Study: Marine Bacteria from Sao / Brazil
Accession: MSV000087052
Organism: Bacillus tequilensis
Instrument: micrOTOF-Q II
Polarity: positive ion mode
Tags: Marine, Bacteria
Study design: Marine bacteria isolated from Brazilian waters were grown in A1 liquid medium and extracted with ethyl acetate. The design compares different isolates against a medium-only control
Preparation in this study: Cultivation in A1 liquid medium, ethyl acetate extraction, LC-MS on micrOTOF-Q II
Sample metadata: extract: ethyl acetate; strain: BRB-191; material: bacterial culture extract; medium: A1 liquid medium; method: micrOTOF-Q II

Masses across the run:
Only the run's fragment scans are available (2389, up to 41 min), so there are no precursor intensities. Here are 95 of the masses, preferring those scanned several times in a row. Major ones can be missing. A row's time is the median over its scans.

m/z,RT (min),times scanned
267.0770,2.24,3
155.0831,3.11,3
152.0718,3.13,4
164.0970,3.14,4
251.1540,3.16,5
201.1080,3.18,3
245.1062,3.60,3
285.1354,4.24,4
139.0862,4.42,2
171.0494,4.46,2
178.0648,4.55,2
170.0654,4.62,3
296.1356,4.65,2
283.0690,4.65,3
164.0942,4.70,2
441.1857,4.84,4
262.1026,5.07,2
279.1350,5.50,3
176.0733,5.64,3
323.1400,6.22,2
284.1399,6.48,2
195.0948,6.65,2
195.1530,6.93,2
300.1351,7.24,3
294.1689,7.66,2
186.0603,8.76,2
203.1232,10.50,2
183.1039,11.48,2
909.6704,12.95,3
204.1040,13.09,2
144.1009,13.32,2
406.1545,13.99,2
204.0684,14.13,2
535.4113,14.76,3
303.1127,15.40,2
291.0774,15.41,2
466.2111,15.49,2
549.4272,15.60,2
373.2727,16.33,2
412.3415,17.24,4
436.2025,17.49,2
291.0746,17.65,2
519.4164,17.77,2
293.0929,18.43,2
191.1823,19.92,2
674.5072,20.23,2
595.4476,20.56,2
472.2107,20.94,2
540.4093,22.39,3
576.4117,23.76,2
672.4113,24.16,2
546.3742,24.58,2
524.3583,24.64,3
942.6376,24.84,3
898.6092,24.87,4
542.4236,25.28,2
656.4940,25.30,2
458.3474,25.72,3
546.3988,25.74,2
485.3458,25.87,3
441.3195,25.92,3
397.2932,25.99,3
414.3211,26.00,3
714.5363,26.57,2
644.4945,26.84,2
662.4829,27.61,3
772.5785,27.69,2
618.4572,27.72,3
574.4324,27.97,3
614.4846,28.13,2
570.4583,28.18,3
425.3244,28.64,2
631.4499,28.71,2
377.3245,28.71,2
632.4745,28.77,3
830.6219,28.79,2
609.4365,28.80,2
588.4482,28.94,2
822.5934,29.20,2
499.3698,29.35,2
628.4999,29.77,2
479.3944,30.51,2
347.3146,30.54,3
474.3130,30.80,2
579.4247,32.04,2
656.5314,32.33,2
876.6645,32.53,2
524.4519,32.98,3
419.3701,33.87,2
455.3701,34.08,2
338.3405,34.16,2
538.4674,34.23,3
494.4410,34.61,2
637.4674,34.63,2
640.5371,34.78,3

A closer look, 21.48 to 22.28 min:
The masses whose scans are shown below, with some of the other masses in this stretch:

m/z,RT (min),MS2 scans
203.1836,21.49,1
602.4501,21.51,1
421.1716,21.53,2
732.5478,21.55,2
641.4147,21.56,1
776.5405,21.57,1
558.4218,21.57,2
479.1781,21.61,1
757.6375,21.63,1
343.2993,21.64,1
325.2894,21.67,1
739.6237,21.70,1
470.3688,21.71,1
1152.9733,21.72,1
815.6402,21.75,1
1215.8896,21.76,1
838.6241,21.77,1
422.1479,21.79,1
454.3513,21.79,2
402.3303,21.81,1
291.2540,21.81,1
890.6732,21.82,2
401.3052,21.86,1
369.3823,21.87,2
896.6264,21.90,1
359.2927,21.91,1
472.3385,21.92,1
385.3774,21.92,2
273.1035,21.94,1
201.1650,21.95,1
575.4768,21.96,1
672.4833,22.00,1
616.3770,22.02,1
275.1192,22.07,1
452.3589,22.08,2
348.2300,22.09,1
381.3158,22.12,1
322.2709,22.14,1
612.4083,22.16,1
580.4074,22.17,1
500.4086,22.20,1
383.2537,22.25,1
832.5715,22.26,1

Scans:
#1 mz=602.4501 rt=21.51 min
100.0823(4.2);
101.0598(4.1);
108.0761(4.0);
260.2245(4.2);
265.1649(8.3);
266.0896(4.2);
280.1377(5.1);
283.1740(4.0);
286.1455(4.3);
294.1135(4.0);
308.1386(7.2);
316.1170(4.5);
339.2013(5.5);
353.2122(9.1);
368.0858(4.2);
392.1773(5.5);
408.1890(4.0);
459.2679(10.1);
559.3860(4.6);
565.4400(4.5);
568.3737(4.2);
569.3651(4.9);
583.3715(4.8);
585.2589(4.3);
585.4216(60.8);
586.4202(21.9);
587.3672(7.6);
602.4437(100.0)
Neutral losses: NH3 to 585.4216.

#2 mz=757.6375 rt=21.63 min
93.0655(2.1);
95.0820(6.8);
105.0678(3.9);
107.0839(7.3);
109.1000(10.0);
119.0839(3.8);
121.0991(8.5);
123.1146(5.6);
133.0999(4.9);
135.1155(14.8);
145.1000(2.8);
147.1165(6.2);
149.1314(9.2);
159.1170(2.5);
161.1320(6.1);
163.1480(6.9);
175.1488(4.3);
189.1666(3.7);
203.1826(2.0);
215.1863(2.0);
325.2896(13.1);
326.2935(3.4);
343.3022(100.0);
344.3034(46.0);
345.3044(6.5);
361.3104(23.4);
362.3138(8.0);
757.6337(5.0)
By mass alone: 163.1480 C12H19+, 161.1320 C12H17+, 147.1165 C11H15+.

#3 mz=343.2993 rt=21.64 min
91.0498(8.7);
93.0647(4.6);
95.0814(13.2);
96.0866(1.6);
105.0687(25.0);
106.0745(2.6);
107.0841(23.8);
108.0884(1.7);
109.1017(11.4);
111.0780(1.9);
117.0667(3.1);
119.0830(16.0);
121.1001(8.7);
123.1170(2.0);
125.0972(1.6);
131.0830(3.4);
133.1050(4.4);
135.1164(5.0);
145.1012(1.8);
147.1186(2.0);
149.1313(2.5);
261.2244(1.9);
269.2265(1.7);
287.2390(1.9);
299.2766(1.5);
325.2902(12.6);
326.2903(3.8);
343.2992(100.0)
Best ion formula, uncertain: C24H39O+. Confidence 0.65.
Fragment ions:
  105.0687 = C8H9+
  107.0841 = C8H11+
  109.1017 = C8H13+
  121.1001 = C9H13+
  123.1170 = C9H15+
  125.0972 = C8H13O+
  135.1164 = C10H15+
  145.1012 = C11H13+
  149.1313 = C11H17+
  269.2265 = C20H29+
  325.2902 = C24H37+
  343.2992 = C24H39O+ (precursor)

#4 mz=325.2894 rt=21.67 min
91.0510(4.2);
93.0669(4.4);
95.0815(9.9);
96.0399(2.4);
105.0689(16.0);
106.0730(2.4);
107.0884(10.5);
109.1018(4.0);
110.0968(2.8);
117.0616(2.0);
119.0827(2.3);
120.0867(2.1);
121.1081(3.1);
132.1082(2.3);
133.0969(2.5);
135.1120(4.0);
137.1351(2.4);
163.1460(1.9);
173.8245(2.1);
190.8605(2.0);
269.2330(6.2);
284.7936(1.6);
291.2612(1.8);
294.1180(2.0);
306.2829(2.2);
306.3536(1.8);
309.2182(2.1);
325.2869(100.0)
Best ion formula, uncertain: C24H37+.

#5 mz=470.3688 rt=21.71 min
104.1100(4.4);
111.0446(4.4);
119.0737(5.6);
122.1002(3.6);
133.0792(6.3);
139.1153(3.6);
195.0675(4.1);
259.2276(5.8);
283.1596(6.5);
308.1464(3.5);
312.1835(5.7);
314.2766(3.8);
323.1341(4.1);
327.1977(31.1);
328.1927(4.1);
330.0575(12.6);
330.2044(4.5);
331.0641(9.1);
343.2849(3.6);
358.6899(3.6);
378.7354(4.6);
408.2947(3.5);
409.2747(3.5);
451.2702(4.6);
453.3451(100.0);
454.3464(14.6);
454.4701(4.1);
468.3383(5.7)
No annotation.

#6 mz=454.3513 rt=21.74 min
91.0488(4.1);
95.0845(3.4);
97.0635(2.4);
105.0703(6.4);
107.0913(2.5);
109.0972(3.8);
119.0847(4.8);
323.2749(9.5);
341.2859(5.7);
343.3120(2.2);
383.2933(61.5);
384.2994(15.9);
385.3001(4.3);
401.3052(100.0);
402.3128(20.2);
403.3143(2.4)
Likely formula C26H44O5 ([M+NH4]+, ion C26H48NO5+). Confidence 0.86.
Candidates for C26H44O5 [M+NH4]+, with the chance of each:
  0.15 CCC1C(O)C2C3CCC(C(C)CCC(=O)O)C3(C)CC(O)C2C2(C)CCC(O)CC12
  0.07 CCC1C(O)C2C(CC(O)C3(C)C(C(C)CCC(=O)O)CCC23)C2(C)CCC(O)CC12
  0.06 Dihomocholic acid, CC(CCCCC(=O)O)C1CCC2C3C(O)CC4CC(O)CCC4(C)C3CC(O)C12C
  0.05 CCC1C(O)C2C(CCC3(C)C2CC(O)C3C(C)CCC(=O)O)C2(C)CCC(O)CC12
  0.04 CC(CC(C)C1CCC2C3C(O)C(C)C4CC(O)CCC4(C)C3CC(O)C12C)C(=O)O
  0.63 not listed
Fragment ions:
  105.0703 = C8H9+
  119.0847 = C9H11+
  323.2749 = C24H35+
  341.2859 = C24H37O+
  383.2933 = C26H39O2+
  401.3052 = C26H41O3+

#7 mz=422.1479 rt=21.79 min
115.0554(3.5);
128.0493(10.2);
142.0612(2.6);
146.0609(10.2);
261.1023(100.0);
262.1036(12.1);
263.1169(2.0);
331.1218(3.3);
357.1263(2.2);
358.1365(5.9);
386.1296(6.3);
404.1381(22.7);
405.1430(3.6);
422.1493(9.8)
Neutral losses: H2O to 404.1381. By mass alone: 128.0493 C9H6N+. Formula candidates: C20H25ClN3O5+ 0.09.

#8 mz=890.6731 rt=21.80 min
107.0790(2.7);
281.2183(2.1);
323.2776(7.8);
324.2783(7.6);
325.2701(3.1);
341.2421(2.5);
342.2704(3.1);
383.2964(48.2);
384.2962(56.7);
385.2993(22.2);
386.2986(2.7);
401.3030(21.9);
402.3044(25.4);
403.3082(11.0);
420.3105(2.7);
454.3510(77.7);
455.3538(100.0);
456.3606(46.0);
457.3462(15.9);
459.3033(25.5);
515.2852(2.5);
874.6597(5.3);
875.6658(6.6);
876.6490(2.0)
Appears at about the same time as scan 6, and the two masses fit one molecule, C26H44O5, as [M+NH4]+ there and [2M+NH4]+ here. The ion is then C52H92NO10+.
Fragment ions:
  383.2964 = C26H39O2+
  401.3030 = C26H41O3+
  454.3510 = C26H48NO5+
  456.3606 = C33H46N+

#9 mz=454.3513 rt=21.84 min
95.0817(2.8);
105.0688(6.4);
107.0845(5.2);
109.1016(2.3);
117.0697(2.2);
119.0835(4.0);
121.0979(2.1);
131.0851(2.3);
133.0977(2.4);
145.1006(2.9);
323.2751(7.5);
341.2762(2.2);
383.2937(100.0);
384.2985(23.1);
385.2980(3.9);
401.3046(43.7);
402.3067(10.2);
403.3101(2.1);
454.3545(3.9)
Composition C26H48NO5+; not identified further. Confidence 1.00.
Fragment ions:
  105.0688 = C8H9+
  107.0845 = C8H11+
  119.0835 = C9H11+
  323.2751 = C24H35+
  383.2937 = C26H39O2+
  401.3046 = C26H41O3+
  454.3545 = C26H48NO5+ (precursor)

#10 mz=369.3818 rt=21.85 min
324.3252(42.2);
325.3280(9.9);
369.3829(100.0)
[M+H]+ of C23H48N2O; probably Stearamidopropyl dimethylamine, CCCCCCCCCCCCCCCCCC(=O)NCCCN(C)C or a near isomer. Confidence 0.80.
Fragment ions:
  324.3252 = C21H42NO+
  369.3829 = C23H49N2O+ (precursor)

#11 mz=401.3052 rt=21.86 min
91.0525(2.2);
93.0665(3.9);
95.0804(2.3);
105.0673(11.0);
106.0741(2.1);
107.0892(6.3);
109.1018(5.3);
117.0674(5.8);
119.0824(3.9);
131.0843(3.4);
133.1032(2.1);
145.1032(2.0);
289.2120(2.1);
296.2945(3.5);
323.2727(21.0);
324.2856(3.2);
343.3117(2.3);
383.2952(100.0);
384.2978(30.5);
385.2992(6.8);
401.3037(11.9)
Appears at about the same time as scan 6, and together they fit one molecule, C26H44O5, as [M+NH4]+ there and [M+H-2H2O]+ here. That would make the ion C26H41O3+.
Fragment ions:
  109.1018 = C8H13+
  323.2727 = C24H35+
  383.2952 = C26H39O2+
  401.3037 = C26H41O3+ (precursor)

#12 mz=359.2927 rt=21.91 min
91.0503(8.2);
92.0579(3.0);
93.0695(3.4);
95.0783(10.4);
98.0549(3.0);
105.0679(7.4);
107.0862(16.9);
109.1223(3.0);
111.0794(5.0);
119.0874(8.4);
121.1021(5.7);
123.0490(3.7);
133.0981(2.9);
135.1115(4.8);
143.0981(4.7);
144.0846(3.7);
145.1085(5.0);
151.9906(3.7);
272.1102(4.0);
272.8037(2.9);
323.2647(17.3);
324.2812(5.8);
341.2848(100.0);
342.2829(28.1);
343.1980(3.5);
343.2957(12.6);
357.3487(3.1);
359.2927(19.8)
Best ion formula, uncertain: C24H39O2+. Confidence 0.60.
Fragment ions:
  105.0679 = C8H9+
  107.0862 = C8H11+
  111.0794 = C7H11O+
  121.1021 = C9H13+
  341.2848 = C24H37O+
  359.2927 = C24H39O2+ (precursor)

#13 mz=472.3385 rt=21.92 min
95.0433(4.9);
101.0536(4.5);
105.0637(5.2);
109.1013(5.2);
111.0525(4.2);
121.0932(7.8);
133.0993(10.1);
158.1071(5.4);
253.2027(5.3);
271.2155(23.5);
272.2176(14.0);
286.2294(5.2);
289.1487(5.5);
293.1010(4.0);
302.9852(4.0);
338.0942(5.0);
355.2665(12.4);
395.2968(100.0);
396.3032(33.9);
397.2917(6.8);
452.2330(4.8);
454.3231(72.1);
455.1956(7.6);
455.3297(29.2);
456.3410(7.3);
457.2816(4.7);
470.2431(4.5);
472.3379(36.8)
Neutral losses: H2O to 454.3231. By mass alone: 109.1013 C8H13+, 105.0637 C3H9N2O2+. Formula candidates: C24H46N3O6+ 0.09.

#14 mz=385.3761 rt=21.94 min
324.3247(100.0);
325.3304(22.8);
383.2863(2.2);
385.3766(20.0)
Likely formula C23H48N2O2 ([M+H]+, ion C23H49N2O2+). Confidence 0.72.
Candidates for C23H48N2O2 [M+H]+, with the chance of each:
  0.49 N,N-dimethyl-3-(octadecanoylamino)propan-1-amine oxide, CCCCCCCCCCCCCCCCCC(=O)NCCC[N+](C)(C)[O-]
  0.51 not listed
Fragment ions:
  324.3247 = C21H42NO+
  385.3766 = C23H49N2O2+ (precursor)

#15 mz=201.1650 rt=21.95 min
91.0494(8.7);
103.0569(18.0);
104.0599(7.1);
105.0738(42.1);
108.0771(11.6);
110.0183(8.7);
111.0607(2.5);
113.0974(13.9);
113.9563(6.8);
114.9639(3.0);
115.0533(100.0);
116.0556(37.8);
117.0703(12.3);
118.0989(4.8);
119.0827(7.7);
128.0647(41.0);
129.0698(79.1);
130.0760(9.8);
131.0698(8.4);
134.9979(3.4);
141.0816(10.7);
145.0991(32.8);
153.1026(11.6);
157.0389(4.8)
Best ion formula, uncertain: C15H21+. Confidence 0.61.
Fragment ions:
  115.0533 = C9H7+
  117.0703 = C9H9+
  129.0698 = C10H9+
  145.0991 = C11H13+

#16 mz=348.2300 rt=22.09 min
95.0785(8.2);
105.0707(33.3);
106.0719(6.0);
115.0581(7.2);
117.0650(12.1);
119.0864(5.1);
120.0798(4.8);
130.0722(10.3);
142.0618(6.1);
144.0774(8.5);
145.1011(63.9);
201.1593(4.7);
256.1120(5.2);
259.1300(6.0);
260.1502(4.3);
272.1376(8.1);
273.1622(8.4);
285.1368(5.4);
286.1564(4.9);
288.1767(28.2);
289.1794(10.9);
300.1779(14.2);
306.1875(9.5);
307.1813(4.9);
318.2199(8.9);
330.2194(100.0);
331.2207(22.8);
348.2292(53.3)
Neutral losses: H2O to 330.2194. By mass alone: 145.1011 C11H13+. Formula candidates: C19H30N3O3+ 0.22.

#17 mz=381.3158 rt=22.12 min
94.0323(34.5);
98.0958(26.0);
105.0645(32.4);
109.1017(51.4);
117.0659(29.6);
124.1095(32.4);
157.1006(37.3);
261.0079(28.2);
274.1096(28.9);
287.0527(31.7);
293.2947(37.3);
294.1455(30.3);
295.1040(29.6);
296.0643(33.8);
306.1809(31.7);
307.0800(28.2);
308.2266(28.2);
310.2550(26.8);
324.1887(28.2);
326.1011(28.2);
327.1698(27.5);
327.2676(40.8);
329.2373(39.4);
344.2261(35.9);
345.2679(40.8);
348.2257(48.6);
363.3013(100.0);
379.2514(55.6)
Neutral losses: H2O to 363.3013. By mass alone: 109.1017 C8H13+, 98.0958 C6H12N+.

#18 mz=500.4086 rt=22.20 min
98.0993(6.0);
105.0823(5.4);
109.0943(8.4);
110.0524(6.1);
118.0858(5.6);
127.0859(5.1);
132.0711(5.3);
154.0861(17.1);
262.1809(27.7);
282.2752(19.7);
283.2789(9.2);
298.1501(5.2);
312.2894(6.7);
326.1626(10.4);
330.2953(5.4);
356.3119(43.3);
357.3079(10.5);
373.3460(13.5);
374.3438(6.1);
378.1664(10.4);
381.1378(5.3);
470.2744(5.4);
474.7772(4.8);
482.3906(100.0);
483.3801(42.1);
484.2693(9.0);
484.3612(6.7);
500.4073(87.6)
Neutral losses: NH3 to 483.3801. By mass alone: 118.0858 C5H12NO2+. Formula candidates: C27H54N3O5+ 0.40.

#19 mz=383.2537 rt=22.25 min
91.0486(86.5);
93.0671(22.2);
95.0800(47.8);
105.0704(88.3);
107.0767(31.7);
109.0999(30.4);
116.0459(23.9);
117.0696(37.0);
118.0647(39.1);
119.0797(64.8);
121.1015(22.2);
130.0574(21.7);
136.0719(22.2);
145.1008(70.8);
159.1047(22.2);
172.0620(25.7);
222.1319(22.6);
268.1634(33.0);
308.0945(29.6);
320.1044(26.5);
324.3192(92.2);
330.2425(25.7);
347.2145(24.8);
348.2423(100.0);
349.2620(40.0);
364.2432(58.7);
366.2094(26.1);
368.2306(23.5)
Neutral losses: H2S to 349.2620. By mass alone: 145.1008 C11H13+, 121.1015 C9H13+, 119.0797 C4H11N2O2+, 117.0696 C9H9+.

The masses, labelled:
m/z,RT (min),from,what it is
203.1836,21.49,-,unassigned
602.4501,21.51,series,"probably a PEG-type polymer or detergent, in a series with steps of C2H4O"
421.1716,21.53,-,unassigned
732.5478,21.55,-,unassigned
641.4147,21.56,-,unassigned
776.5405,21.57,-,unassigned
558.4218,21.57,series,"probably a PEG-type polymer or detergent, in a series with steps of C2H4O"
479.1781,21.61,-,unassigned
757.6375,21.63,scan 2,unassigned
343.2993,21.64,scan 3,tentatively C24H39O+
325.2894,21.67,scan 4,tentatively C24H37+
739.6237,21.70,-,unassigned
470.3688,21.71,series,"probably a PEG-type polymer or detergent, in a series with steps of C2H4O"
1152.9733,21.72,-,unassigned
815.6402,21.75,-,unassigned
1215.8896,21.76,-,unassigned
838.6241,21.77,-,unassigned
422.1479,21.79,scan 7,unassigned
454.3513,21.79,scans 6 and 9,probably C26H44O5 [M+NH4]+
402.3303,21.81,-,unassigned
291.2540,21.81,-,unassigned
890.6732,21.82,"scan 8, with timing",probably [2M+NH4]+ of the molecule that gives 454.3513 (C26H44O5)
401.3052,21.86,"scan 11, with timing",probably [M+H-2H2O]+ of the molecule that gives 454.3513 (C26H44O5)
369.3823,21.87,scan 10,"likely Stearamidopropyl dimethylamine or an isomer, C23H48N2O [M+H]+, usually a lab contaminant"
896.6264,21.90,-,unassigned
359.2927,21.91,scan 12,tentatively C24H39O2+
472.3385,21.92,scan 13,unassigned
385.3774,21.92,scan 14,probably C23H48N2O2 [M+H]+
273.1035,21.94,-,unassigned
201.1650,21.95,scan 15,tentatively C15H21+
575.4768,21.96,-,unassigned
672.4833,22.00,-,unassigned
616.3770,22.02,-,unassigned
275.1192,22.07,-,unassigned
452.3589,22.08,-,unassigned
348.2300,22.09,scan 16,unassigned
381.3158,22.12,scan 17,unassigned
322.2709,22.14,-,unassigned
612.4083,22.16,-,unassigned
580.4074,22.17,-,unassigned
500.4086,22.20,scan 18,unassigned
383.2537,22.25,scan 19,unassigned
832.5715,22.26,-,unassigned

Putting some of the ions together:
- At 21.79 min, 3 masses probably come from one molecule, C26H44O5: 454.3513 [M+NH4]+, 401.3052 [M+H-2H2O]+ and 890.6732 [2M+NH4]+.